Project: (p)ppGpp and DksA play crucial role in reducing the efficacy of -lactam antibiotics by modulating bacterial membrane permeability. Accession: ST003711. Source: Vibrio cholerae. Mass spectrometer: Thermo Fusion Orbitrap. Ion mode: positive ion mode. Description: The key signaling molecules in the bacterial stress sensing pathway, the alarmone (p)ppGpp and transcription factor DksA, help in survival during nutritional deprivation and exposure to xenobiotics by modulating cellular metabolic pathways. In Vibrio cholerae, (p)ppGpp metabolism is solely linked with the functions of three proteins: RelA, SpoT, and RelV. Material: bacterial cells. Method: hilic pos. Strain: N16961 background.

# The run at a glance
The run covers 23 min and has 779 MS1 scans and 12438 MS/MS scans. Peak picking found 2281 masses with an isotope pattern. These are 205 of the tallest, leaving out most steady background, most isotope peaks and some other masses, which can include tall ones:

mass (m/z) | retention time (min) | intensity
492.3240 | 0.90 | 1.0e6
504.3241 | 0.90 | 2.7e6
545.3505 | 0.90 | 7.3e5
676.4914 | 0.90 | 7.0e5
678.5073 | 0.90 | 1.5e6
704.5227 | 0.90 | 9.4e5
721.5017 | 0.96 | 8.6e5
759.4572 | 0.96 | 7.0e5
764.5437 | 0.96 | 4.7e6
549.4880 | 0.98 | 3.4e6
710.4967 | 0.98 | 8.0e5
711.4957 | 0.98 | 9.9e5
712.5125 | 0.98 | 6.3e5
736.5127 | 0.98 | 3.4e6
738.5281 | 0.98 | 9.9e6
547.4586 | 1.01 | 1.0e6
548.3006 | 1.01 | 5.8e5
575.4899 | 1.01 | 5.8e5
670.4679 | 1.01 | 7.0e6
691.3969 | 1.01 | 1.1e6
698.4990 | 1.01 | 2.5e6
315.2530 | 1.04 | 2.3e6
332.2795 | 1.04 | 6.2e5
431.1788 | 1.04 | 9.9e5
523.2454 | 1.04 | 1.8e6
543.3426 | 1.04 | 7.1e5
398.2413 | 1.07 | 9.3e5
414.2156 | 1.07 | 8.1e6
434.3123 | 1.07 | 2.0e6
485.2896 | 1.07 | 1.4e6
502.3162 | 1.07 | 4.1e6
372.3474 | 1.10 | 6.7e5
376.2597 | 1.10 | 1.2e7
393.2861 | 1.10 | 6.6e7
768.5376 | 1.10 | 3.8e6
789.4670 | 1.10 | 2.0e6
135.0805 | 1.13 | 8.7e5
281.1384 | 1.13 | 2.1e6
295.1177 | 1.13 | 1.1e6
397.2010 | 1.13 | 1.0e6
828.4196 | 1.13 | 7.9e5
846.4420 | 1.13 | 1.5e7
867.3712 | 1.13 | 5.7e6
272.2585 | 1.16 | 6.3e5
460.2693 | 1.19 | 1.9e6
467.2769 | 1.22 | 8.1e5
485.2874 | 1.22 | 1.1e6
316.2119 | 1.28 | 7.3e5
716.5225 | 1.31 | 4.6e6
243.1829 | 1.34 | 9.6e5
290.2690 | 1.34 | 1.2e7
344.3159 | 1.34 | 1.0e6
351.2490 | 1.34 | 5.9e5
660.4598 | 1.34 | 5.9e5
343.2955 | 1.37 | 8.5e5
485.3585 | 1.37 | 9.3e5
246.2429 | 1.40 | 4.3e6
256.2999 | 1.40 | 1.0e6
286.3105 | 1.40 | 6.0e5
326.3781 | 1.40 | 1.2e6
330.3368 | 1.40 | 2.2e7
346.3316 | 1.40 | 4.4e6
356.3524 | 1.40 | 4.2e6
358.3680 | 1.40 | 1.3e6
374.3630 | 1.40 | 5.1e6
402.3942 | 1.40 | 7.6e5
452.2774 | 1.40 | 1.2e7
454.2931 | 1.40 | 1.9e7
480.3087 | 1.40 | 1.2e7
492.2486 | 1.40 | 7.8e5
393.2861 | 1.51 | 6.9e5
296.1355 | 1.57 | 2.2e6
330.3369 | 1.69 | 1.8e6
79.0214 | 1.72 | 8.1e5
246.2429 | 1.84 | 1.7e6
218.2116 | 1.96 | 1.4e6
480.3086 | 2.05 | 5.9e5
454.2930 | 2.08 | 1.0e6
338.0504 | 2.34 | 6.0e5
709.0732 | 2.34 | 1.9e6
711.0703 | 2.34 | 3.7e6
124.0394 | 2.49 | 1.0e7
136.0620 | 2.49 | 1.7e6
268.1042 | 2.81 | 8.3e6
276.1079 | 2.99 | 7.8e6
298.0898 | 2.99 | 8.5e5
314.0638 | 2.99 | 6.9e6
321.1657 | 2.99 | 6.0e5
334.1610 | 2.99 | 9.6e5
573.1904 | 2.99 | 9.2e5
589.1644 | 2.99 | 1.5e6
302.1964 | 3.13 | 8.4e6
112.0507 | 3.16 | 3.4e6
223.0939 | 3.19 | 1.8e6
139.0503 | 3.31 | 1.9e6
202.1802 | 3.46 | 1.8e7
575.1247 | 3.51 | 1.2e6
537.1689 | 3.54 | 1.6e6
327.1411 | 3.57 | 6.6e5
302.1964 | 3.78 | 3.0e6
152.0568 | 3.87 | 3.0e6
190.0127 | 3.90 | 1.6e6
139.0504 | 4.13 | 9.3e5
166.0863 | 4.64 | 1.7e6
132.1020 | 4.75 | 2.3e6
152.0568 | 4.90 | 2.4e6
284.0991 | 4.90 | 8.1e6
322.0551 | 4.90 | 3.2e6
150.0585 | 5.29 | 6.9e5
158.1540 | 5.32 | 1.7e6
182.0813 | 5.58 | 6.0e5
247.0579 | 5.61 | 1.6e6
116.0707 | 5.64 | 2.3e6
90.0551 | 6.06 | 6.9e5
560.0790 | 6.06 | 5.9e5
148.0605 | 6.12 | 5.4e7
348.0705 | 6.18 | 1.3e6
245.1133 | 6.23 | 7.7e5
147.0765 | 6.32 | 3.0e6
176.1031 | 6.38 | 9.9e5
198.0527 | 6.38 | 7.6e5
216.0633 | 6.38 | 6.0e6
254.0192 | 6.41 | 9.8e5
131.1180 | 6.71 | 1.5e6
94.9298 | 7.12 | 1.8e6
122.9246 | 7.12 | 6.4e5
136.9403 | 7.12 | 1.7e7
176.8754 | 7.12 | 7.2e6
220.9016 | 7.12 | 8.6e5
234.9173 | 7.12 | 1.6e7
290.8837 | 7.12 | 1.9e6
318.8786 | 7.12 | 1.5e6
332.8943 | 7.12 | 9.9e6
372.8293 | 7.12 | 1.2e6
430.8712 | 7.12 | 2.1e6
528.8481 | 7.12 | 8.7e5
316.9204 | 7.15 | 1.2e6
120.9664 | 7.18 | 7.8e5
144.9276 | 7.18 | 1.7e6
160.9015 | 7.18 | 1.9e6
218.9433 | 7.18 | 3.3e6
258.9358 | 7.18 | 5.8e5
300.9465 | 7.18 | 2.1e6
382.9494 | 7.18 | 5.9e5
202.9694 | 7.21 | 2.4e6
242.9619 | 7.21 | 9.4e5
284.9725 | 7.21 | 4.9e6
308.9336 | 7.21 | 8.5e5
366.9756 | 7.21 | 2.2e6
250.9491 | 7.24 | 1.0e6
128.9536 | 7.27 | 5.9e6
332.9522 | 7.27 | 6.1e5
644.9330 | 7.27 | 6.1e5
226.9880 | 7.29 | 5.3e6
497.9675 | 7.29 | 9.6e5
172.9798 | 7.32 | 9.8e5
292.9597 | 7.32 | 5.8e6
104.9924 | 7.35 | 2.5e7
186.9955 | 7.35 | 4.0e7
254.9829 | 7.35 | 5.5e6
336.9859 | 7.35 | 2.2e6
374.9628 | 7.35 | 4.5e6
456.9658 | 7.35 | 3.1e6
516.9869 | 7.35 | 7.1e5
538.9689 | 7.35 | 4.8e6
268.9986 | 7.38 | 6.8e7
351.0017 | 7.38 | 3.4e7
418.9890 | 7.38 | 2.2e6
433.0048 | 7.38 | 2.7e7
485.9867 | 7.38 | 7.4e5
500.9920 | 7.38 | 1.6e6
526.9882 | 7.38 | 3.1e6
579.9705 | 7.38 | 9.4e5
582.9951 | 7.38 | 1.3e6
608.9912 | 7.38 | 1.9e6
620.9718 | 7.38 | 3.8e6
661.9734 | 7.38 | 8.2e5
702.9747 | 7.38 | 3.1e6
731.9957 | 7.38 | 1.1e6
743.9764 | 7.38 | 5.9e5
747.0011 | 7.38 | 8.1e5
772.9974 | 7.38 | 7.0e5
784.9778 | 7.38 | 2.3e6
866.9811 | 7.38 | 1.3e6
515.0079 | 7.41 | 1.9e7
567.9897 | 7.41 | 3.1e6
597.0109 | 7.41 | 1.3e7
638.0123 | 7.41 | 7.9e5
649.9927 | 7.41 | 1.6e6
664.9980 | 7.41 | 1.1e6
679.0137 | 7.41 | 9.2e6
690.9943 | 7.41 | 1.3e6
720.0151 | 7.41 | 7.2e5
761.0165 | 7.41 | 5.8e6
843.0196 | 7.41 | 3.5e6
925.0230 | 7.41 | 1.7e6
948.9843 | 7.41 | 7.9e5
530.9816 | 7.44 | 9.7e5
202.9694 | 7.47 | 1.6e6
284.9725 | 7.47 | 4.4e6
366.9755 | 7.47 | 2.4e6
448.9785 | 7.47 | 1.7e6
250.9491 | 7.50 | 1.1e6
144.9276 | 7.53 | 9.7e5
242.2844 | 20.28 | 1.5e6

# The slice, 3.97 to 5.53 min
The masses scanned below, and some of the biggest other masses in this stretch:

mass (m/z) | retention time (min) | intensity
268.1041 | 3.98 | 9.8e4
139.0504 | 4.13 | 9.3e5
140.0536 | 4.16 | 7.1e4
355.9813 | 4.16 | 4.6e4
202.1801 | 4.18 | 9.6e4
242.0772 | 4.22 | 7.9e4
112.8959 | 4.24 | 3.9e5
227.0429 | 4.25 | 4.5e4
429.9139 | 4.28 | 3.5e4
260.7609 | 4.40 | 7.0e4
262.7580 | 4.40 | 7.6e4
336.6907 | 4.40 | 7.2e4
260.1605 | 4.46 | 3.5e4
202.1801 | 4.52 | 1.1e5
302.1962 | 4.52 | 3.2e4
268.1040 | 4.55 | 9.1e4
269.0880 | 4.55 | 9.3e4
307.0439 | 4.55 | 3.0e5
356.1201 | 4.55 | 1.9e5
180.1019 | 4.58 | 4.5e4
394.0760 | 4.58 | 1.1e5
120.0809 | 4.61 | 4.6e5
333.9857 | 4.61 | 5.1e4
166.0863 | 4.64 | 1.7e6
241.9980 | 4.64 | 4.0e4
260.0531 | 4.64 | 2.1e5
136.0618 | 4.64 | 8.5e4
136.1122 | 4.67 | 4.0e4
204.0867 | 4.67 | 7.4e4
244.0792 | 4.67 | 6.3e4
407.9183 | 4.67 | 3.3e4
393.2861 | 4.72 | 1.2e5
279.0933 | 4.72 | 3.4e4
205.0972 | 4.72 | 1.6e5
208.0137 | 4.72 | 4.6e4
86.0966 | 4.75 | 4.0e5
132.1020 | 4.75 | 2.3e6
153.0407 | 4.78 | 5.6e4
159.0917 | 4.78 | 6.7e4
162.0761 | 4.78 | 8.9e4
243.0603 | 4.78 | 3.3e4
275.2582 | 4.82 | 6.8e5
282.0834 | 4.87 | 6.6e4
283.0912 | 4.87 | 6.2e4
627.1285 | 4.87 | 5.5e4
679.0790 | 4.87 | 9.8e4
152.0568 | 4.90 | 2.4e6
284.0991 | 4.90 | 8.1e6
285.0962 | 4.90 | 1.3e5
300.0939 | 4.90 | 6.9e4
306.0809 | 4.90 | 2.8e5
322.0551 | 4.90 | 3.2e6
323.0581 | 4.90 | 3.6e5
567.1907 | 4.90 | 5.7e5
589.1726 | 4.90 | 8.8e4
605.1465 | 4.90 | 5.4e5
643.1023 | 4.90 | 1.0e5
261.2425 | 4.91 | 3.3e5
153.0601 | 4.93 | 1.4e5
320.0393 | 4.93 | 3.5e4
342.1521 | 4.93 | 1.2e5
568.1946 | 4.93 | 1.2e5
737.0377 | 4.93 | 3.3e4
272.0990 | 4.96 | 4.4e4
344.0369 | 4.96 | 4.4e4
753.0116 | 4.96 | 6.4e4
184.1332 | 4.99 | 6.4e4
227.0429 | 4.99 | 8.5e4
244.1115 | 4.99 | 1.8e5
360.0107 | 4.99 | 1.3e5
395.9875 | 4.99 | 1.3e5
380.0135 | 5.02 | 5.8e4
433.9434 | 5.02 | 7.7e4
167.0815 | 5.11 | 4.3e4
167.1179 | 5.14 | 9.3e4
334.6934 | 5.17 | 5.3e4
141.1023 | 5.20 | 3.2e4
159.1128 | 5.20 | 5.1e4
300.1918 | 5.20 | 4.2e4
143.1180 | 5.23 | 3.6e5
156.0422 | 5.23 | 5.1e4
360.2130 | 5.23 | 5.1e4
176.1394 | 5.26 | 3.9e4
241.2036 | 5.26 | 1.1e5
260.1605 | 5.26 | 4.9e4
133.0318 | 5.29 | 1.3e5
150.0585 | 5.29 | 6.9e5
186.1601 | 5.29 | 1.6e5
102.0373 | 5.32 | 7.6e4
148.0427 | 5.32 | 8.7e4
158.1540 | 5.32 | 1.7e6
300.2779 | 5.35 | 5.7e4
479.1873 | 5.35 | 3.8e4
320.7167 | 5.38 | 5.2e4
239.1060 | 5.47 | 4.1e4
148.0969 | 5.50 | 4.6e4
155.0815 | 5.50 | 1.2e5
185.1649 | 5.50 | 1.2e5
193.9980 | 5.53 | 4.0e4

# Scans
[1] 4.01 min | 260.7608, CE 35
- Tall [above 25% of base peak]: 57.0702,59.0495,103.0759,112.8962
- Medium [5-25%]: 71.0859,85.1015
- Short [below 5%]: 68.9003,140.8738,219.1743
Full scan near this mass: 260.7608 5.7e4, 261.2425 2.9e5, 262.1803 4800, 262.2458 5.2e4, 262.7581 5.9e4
Unknown. The spectrum may be mixed.

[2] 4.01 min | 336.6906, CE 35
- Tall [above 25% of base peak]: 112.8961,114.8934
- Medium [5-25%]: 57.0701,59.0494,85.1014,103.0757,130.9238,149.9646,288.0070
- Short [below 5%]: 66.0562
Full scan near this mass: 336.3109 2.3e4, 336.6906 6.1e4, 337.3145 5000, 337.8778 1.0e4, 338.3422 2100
Reads as inorganic or metal-containing ion.

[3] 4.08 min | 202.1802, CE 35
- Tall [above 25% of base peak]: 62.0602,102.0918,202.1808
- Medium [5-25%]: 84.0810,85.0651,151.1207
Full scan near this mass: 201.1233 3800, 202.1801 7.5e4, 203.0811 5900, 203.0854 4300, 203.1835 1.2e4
[M+H]+ of C11H23NO2; best candidate, uncertain: 4-Hydroxy-1-(2-hydroxyethyl)-2,2,6,6-tetramethylpiperidine, CC1(C)CC(O)CC(C)(C)N1CCO.
Peaks:
- 202.1808 C11H24NO2+ precursor
- 102.0918 C5H12NO+ (loss of C6H12O)
- 85.0651 C5H9O+ (loss of C6H15NO)
- 84.0810 C5H10N+ (loss of C6H14O2)
- 62.0602 C2H8NO+ (loss of C9H16O)
Structure candidates for C11H23NO2 [M+H]+, most likely first:
- 67% 4-Hydroxy-1-(2-hydroxyethyl)-2,2,6,6-tetramethylpiperidine, CC1(C)CC(O)CC(C)(C)N1CCO
- 4% 1-(2-hydroxyethyl)-2,2,5,6-tetramethylpiperidin-4-ol, CC1C(O)CC(C)(C)N(CCO)C1C
- 29% something else

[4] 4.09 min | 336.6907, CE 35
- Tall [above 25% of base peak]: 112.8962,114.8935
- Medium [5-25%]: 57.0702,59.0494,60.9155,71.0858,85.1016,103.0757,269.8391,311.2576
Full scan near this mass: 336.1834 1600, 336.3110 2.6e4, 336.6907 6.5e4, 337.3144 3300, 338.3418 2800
Reads as inorganic or metal-containing ion.

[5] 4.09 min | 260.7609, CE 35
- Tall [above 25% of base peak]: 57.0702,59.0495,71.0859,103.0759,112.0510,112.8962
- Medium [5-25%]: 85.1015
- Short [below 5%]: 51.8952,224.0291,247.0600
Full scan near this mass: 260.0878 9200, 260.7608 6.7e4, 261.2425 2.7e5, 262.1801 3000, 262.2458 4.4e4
Unassigned. The spectrum may be mixed.

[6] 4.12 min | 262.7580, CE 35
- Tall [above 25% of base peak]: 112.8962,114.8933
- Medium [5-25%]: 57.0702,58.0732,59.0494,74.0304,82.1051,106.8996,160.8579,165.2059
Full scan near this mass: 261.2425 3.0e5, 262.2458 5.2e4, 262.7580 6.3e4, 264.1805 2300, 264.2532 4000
Unassigned.

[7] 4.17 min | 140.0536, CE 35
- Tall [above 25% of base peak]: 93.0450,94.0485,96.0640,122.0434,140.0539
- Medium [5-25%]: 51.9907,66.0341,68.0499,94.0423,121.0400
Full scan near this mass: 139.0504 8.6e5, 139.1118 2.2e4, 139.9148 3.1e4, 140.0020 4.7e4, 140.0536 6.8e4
The ion is C6H7N2O2+. What was isolated is the M+1 isotope of that ion. The spectrum may be mixed.

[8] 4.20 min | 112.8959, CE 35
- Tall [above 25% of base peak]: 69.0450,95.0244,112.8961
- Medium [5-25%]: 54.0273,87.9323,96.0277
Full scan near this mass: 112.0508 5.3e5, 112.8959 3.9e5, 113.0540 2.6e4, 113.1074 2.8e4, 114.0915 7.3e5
No annotation.

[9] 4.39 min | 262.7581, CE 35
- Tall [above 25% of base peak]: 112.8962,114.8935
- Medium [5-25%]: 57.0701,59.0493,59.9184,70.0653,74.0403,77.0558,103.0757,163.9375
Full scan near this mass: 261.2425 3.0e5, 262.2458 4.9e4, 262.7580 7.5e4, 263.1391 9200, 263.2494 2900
Not annotated.

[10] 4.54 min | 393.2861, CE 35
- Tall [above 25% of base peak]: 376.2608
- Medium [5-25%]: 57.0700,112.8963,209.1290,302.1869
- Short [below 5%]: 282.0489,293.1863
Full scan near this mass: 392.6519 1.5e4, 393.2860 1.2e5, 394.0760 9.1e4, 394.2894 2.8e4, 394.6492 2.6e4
[M+NH4]+ of C21H33N3O3; a weak lead is CC(C)(C)C(=O)Nc1cc(NC(=O)C(C)(C)C)cc(NC(=O)C(C)(C)C)c1 or something close to it. Class: Benzene and substituted derivatives.
Peaks:
- 376.2608 C21H34N3O3+ (loss of NH3)
- 209.1290 C11H17N2O2+ (loss of C10H20N2O)
- 57.0700 C4H9+
Structure candidates for C21H33N3O3 [M+NH4]+, most likely first:
- 36% CC(C)(C)C(=O)Nc1cc(NC(=O)C(C)(C)C)cc(NC(=O)C(C)(C)C)c1
- 64% something else

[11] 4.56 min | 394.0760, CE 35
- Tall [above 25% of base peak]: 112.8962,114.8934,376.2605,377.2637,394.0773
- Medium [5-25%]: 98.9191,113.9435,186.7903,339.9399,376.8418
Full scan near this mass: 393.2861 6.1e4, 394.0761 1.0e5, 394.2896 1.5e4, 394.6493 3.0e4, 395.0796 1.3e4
The ion is C13H17KN5O7+. This ion alone may not settle the call. Much of the strong signal is not assigned to this ion.

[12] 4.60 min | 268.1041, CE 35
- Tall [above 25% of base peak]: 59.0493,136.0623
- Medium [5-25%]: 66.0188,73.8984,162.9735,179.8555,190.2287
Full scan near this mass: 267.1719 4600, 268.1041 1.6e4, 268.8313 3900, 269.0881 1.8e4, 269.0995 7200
Best ion formula, uncertain: C10H14N5O4+.
Peaks:
- 136.0623 C5H6N5+ (loss of C5H8O4)
- 59.0493 C3H7O+
Structure candidates for C10H13N5O4 [M+H]+, most likely first:
- 13% 2-(hydroxymethyl)-5-(2-imino-1H-purin-9-yl)oxolane-3,4-diol, N=c1nc2c(c[nH]1)ncn2C1OC(CO)C(O)C1O
- 6% Adenosine, Nc1ncnc2c1ncn2C1OC(CO)C(O)C1O
- 3% 2-(6-aminopurin-9-yl)oxane-3,4,5-triol, Nc1ncnc2c1ncn2C1OCC(O)C(O)C1O
- 78% something else

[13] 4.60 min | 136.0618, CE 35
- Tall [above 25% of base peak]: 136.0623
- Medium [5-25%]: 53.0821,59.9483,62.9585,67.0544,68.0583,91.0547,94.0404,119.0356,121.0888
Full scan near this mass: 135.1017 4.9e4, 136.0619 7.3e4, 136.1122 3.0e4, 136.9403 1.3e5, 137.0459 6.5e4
The ion is C5H6N5+.

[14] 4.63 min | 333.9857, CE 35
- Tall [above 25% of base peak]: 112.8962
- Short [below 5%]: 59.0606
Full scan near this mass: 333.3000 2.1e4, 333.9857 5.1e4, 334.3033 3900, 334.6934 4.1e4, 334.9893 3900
Reads as inorganic or metal-containing ion. The spectrum may be mixed.

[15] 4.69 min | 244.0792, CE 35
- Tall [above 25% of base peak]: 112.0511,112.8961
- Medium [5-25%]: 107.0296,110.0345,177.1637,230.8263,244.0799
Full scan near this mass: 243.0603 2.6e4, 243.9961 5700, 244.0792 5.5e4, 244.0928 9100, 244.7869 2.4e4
The ion is C8H15NNaO6+. This ion alone may not settle the call. Much of the strong signal is not assigned to this ion.

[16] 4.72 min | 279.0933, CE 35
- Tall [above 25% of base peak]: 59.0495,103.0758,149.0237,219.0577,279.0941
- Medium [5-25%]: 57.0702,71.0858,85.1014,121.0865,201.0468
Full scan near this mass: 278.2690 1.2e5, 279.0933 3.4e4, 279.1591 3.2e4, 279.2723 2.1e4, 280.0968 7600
Best ion formula, uncertain: C18H16OP+. The spectrum may be mixed.

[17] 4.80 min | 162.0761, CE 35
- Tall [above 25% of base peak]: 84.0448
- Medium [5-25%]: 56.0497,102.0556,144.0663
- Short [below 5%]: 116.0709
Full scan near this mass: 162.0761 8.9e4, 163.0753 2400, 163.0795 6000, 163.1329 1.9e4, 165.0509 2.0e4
[M+H]+ of C6H11NO4; a weak lead is methyl glutamate, COC(=O)C(N)CCC(=O)O or something close to it. Class: Carboxylic acids and derivatives.
Peaks:
- 144.0663 C6H10NO3+ (loss of H2O)
- 102.0556 C4H8NO2+ (loss of C2H4O2)
- 84.0448 C4H6NO+ (loss of C2H6O3)
- 56.0497 C3H6N+ (loss of C3H6O4)
Structure candidates for C6H11NO4 [M+H]+, most likely first:
- 49% methyl glutamate, COC(=O)C(N)CCC(=O)O
- 51% something else

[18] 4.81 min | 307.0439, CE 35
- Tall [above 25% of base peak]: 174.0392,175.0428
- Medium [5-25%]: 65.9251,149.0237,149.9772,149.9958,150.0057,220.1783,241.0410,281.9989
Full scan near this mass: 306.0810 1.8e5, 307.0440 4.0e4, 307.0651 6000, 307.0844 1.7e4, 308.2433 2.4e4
Best ion formula, uncertain: C10H12KN4O5+. This ion alone may not settle the call.
Peaks:
- 174.0392 C4H6N4O4+•
- 149.9958 C5H5KNO2+ (loss of C5H7N3O3)

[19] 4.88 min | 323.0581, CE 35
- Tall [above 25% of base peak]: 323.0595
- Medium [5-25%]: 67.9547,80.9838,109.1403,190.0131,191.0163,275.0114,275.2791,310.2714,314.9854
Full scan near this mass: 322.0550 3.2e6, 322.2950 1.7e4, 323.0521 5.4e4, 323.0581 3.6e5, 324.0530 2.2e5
Reads as inorganic or metal-containing ion. This scan alone may not settle the call.

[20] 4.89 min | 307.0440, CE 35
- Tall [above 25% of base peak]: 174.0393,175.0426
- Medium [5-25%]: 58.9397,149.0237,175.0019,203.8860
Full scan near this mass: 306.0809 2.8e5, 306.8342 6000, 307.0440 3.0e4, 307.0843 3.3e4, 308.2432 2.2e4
The ion is C10H12KN4O5+. This ion alone may not settle the call.
Peaks:
- 175.0019 C5H4KN4O+ (loss of C5H8O4)
- 174.0393 C4H6N4O4+•

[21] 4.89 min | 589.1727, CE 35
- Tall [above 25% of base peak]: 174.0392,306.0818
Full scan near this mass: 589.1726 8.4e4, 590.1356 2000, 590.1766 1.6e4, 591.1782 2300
C20H26N10NaO10+; most likely C10H13N5O5 as [2M+Na]+. No structure assigned. This ion alone may not settle the call.
Peaks:
- 174.0392 C5H5N5NaO+

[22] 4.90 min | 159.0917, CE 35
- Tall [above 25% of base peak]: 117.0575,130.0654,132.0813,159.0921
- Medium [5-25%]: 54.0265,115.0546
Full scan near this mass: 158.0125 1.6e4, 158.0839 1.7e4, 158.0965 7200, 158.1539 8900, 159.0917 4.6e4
C10H11N2+; most likely C10H10N2 as [M+H]+. No structure assigned.
Peaks:
- 159.0921 C10H11N2+ precursor
- 132.0813 C9H10N+ (loss of HCN)
- 130.0654 C9H8N+ (loss of CH3N)
- 117.0575 C8H7N+•
- 115.0546 C9H7+ (loss of CH4N2)

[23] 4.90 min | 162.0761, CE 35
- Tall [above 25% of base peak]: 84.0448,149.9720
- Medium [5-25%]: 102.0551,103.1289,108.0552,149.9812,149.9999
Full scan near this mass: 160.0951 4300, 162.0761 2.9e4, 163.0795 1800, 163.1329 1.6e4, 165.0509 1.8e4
The ion is C6H12NO4+.
Peaks:
- 102.0551 C4H8NO2+ (loss of C2H4O2)
- 84.0448 C4H6NO+ (loss of C2H6O3)
Structure candidates for C6H11NO4 [M+H]+, most likely first:
- 42% 3-aminoadipic acid, NC(CCC(=O)O)CC(=O)O
- 5% methyl glutamate, COC(=O)C(N)CCC(=O)O
- 5% Glutamic acid gamma methyl ester, COC(=O)CCC(N)C(=O)O
- 48% something else

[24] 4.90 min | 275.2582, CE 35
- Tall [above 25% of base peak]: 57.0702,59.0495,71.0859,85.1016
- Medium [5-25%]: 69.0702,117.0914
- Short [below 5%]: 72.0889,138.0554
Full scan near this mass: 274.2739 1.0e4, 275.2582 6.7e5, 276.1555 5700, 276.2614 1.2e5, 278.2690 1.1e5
C16H35O3+; most likely C16H34O3 as [M+H]+. No structure assigned.
Peaks:
- 117.0914 C6H13O2+ (loss of C10H22O)
- 85.1016 C6H13+ (loss of C10H22O3)
- 71.0859 C5H11+
- 69.0702 C5H9+
- 59.0495 C3H7O+
- 57.0702 C4H9+
Structure candidates for C16H34O3 [M+H]+, most likely first:
- 11% 1-(1-decoxypropan-2-yloxy)propan-2-ol, CCCCCCCCCCOCC(C)OCC(C)O
- 8% CC(C)CCCC(C)CCOCC(C)OCC(C)O (in silico)
- 81% something else

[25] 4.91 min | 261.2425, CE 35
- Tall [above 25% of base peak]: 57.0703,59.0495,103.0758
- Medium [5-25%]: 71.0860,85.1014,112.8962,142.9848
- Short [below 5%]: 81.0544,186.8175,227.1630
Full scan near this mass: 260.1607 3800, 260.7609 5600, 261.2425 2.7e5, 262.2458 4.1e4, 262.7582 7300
C15H33O3+; most likely C15H32O3 as [M+H]+. No structure assigned. Class: Organooxygen compounds.
Peaks:
- 103.0758 C5H11O2+ (loss of C10H22O)
- 85.1014 C6H13+ (loss of C9H20O3)
- 71.0860 C5H11+ (loss of C10H22O3)
- 59.0495 C3H7O+
- 57.0703 C4H9+
Structure candidates for C15H32O3 [M+H]+, most likely first:
- 45% 1-[2-(2-methoxyethoxy)ethoxy]decane, CCCCCCCCCCOCCOCCOC
- 55% something else

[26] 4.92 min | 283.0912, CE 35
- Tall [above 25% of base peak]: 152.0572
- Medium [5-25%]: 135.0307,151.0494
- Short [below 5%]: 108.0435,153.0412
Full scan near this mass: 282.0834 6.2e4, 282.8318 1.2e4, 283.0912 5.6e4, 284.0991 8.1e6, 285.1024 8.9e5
Losses from the precursor: C5H8O4 to 151.0494.

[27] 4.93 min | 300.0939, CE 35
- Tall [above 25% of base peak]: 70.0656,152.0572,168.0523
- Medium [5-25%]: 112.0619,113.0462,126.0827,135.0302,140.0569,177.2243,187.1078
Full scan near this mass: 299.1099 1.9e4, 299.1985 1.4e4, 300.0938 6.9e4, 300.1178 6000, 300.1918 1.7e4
[M+H]+ of C10H13N5O6; best candidate, uncertain: 8-hydroxyguanosine, Nc1nc2c([nH]c(=O)n2C2OC(CO)C(O)C2O)c(=O)[nH]1. Class: Purine nucleosides.
Peaks:
- 168.0523 C5H6N5O2+ (loss of C5H8O4)
- 152.0572 C5H6N5O+ (loss of C5H8O5)
- 70.0656 C4H8N+
Structure candidates for C10H13N5O6 [M+H]+, most likely first:
- 55% 8-hydroxyguanosine, Nc1nc2c([nH]c(=O)n2C2OC(CO)C(O)C2O)c(=O)[nH]1
- 6% Nc1[nH]c(=O)nc2c1[nH]c(=O)n2C1OC(CO)C(O)C1O
- 4% Nc1nc2c(ncn2OC2OC(CO)C(O)C2O)c(=O)[nH]1
- 4% NC1=NC(=O)C2(O)N=CN(C3OC(CO)C(O)C3O)C2=N1
- 31% something else

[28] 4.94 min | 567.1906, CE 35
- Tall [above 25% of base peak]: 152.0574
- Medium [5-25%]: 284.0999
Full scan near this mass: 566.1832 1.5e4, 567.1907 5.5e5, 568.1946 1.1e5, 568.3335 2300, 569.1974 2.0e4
Elutes with scan 21, and the two masses fit one molecule, C10H13N5O5, as [2M+Na]+ there and [2M+H]+ here. So this ion is probably C20H27N10O10+.
Peaks:
- 284.0999 C10H14N5O5+
- 152.0574 C5H6N5O+

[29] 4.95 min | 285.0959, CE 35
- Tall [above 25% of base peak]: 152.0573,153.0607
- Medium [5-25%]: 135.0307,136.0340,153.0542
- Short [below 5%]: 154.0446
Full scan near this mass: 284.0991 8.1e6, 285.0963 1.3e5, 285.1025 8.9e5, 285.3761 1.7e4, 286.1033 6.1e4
Not annotated. The spectrum may be mixed.

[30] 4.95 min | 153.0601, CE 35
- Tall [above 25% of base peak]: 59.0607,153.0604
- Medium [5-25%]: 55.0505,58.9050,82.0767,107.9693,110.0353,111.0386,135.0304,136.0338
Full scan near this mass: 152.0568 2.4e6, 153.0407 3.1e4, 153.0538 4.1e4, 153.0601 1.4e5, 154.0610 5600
The ion is C5H6N5O+. What was isolated is the M+1 isotope of that ion.

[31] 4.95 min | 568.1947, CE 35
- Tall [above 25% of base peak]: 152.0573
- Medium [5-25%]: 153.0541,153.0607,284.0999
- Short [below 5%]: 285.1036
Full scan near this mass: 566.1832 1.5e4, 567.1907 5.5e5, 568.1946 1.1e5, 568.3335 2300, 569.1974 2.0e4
The ion is C20H27N10O10+. What was isolated is the M+1 isotope of that ion.

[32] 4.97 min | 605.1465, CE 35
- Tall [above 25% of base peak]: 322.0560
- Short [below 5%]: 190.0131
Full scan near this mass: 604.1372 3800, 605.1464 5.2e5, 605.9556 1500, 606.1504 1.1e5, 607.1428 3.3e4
Comes out with scan 21, and together they fit one molecule, C10H13N5O5, as [2M+Na]+ there and [2M+K]+ here. So this ion is probably C20H26KN10O10+.

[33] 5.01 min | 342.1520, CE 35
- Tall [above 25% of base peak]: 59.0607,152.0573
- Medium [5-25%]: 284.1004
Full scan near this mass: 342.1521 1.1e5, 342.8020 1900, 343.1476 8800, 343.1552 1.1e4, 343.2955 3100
Candidate ion formulas, none certain: C12H28N3O4S2+ 0.11.

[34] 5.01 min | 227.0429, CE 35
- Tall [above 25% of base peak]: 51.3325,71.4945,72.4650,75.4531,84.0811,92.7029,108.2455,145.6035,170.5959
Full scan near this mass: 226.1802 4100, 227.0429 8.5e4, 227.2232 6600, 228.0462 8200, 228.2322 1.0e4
The ion is C7H12KN2O4+. This ion alone may not settle the call. Much of the strong signal is not assigned to this ion.

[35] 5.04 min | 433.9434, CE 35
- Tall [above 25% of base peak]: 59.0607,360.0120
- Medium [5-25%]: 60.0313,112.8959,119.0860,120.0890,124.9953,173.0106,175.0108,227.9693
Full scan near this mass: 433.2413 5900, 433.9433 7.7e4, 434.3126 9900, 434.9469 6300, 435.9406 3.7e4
No confident match or formula.

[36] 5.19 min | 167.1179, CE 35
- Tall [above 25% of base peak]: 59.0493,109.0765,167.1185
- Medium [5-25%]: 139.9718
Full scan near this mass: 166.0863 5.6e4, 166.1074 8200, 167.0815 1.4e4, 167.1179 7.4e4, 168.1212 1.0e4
C9H15N2O+; most likely C9H14N2O as [M+H]+. No structure assigned.
Peaks:
- 167.1185 C9H15N2O+ precursor
- 109.0765 C6H9N2+ (loss of C3H6O)
- 59.0493 C3H7O+ (loss of C6H8N2)

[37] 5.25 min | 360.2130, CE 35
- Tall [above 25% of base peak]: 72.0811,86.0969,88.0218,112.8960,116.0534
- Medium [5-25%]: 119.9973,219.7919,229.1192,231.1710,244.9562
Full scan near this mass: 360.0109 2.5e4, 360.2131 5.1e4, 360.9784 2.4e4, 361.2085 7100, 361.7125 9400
C16H30N3O6+; most likely C16H29N3O6 as [M+H]+. No structure assigned.
Peaks:
- 231.1710 C11H23N2O3+ (loss of C5H7NO3)
- 229.1192 C10H17N2O4+ (loss of C6H13NO2)
- 86.0969 C5H12N+
- 72.0811 C4H10N+

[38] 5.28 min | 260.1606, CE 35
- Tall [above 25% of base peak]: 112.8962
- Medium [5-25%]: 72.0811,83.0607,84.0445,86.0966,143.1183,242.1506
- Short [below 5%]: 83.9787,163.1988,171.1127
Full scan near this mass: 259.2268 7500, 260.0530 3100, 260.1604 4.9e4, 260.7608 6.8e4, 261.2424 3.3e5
Best ion formula, uncertain: C11H22N3O4+. This spectrum alone may not be enough to confirm it. Much of the strong signal is not assigned to this ion. The spectrum may be mixed.

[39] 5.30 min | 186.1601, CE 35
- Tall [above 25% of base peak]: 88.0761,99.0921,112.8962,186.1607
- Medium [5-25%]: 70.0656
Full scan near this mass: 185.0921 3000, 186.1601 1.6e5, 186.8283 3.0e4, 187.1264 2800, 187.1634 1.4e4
C9H20N3O+; most likely C9H19N3O as [M+H]+. No structure assigned.
Peaks:
- 186.1607 C9H20N3O+ precursor
- 99.0921 C5H11N2+ (loss of C4H9NO)
- 88.0761 C4H10NO+ (loss of C5H10N2)
- 70.0656 C4H8N+ (loss of C5H12N2O)

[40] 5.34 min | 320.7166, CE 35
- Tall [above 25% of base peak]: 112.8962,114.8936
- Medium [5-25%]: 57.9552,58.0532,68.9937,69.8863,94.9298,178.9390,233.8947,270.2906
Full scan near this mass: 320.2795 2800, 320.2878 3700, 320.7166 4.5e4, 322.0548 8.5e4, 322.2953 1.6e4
Reads as inorganic or metal-containing ion. This scan alone may not settle the call.

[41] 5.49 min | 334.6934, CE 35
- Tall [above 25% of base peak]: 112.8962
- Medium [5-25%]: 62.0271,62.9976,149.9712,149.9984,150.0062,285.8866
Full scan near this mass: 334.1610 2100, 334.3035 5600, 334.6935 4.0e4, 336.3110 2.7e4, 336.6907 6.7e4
Reads as inorganic or metal-containing ion.

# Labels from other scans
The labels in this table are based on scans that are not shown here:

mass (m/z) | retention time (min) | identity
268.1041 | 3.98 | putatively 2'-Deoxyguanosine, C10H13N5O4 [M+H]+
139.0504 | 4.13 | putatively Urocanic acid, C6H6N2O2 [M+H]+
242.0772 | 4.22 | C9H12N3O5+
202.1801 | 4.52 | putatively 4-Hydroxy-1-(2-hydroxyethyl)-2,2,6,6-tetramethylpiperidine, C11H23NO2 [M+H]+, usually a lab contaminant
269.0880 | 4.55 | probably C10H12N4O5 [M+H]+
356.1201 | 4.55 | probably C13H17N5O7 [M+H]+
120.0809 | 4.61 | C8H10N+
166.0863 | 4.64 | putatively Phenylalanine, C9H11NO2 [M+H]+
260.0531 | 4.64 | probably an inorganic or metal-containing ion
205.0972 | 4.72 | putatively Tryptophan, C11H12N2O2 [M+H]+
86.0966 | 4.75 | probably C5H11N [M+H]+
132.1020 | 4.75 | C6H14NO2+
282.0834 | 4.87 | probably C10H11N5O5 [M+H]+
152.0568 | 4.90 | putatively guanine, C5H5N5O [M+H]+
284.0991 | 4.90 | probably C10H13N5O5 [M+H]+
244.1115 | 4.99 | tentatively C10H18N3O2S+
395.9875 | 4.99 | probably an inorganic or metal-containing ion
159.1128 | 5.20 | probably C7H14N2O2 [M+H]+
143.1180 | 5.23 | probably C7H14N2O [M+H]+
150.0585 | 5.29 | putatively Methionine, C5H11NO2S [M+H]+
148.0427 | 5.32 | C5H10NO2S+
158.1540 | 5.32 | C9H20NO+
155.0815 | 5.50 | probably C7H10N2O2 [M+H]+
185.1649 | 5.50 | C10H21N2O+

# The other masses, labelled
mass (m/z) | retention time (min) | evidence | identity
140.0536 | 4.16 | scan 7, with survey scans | probably an isotope peak of 139.0504
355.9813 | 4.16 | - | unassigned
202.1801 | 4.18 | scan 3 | tentatively 4-Hydroxy-1-(2-hydroxyethyl)-2,2,6,6-tetramethylpiperidine, C11H23NO2 [M+H]+, usually a lab contaminant
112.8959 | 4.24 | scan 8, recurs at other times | unassigned (perhaps background, or a peak's tail)
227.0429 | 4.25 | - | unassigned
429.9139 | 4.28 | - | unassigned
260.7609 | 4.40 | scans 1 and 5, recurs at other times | unassigned (perhaps background, or a peak's tail)
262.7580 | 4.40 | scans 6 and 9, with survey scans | probably an isotope peak of 260.7609
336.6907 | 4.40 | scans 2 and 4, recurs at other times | probably an inorganic or metal-containing ion (perhaps background, or a peak's tail)
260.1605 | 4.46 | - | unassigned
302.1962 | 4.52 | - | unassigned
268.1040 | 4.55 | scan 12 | tentatively C10H14N5O4+
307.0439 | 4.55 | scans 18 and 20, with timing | probably [M+K]+ of the molecule that gives 269.0880 (C10H12N4O5)
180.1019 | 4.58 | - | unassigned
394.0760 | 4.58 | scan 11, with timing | probably [M+K]+ of the molecule that gives 356.1201 (C13H17N5O7)
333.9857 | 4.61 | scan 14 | probably an inorganic or metal-containing ion
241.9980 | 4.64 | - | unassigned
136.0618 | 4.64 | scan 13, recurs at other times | probably C5H6N5+ (perhaps background, or a peak's tail)
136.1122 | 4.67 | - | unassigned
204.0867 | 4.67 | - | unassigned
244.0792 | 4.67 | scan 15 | probably C8H15NNaO6+ (the spectrum may be mixed)
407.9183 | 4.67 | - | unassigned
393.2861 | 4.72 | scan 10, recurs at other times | tentatively CC(C)(C)C(=O)Nc1cc(NC(=O)C(C)(C)C)cc(NC(=O)C(C)(C)C)c1 or an isomer, C21H33N3O3 [M+NH4]+, usually a lab contaminant (perhaps background, or a peak's tail)
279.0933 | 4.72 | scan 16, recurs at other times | tentatively C18H16OP+ (the spectrum may be mixed) (perhaps background, or a peak's tail)
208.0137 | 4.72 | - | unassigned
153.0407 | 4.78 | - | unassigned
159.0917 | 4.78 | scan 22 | probably C10H10N2 [M+H]+
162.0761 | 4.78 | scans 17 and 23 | tentatively methyl glutamate or an isomer, C6H11NO4 [M+H]+
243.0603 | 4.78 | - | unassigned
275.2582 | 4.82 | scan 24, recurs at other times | probably C16H34O3 [M+H]+ (perhaps background, or a peak's tail)
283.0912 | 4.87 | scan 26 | unassigned
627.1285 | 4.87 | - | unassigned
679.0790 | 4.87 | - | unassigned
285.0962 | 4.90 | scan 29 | unassigned
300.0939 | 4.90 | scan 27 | tentatively 8-hydroxyguanosine, C10H13N5O6 [M+H]+
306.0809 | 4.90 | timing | probably [M+Na]+ of the molecule that gives 284.0991 (C10H13N5O5)
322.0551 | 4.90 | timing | probably [M+K]+ of the molecule that gives 284.0991 (C10H13N5O5)
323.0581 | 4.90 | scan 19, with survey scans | probably an isotope peak of 322.0551
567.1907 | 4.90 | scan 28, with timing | probably [2M+H]+ of the molecule that gives 284.0991 (C10H13N5O5)
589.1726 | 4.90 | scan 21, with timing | probably [2M+Na]+ of the molecule that gives 284.0991 (C10H13N5O5)
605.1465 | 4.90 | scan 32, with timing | probably [2M+K]+ of the molecule that gives 284.0991 (C10H13N5O5)
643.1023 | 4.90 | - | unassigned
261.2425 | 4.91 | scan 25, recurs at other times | probably C15H32O3 [M+H]+ (perhaps background, or a peak's tail)
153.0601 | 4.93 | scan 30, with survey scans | probably an isotope peak of 152.0568
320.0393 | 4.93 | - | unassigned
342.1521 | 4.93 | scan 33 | unassigned
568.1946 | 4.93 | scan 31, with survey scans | probably an isotope peak of 567.1907
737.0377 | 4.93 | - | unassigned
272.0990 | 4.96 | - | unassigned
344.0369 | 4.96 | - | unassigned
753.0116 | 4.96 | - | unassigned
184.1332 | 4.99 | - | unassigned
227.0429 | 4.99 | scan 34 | probably C7H12KN2O4+ (the spectrum may be mixed)
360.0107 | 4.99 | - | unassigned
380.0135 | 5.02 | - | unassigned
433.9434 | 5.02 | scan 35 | unassigned
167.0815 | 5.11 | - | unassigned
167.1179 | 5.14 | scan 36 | probably C9H14N2O [M+H]+
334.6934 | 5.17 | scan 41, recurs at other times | probably an inorganic or metal-containing ion (perhaps background, or a peak's tail)
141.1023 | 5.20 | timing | probably [M+H-H2O]+ of the molecule that gives 159.1128 (C7H14N2O2)
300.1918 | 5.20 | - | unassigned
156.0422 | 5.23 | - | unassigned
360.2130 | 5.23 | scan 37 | probably C16H29N3O6 [M+H]+
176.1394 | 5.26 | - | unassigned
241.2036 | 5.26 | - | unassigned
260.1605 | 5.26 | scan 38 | tentatively C11H22N3O4+ (the spectrum may be mixed)
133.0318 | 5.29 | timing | probably [M+H-NH3]+ of the molecule that gives 150.0585 (putatively Methionine)
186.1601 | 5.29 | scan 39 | probably C9H19N3O [M+H]+
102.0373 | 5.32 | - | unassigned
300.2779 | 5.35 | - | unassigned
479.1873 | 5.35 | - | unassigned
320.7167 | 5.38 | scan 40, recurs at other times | probably an inorganic or metal-containing ion (perhaps background, or a peak's tail)
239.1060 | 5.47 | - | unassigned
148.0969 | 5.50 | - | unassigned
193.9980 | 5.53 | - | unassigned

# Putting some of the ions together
- At 4.55 min, 2 masses probably come from one molecule, C13H17N5O7: 356.1201 [M+H]+ and 394.0760 [M+K]+.
- At 4.55 min, 2 masses probably come from one molecule, C10H12N4O5: 269.0880 [M+H]+ and 307.0439 [M+K]+.
- At 4.90 min, 6 masses probably come from one molecule, C10H13N5O5: 284.0991 [M+H]+, 306.0809 [M+Na]+, 322.0551 [M+K]+, 567.1907 [2M+H]+, 589.1726 [2M+Na]+ and 605.1465 [2M+K]+.
- At 5.20 min, 2 masses probably come from one molecule, C7H14N2O2: 159.1128 [M+H]+ and 141.1023 [M+H-H2O]+.
- At 5.29 min, 2 masses probably come from one molecule, putatively Methionine (C5H11NO2S): 150.0585 [M+H]+ and 133.0318 [M+H-NH3]+.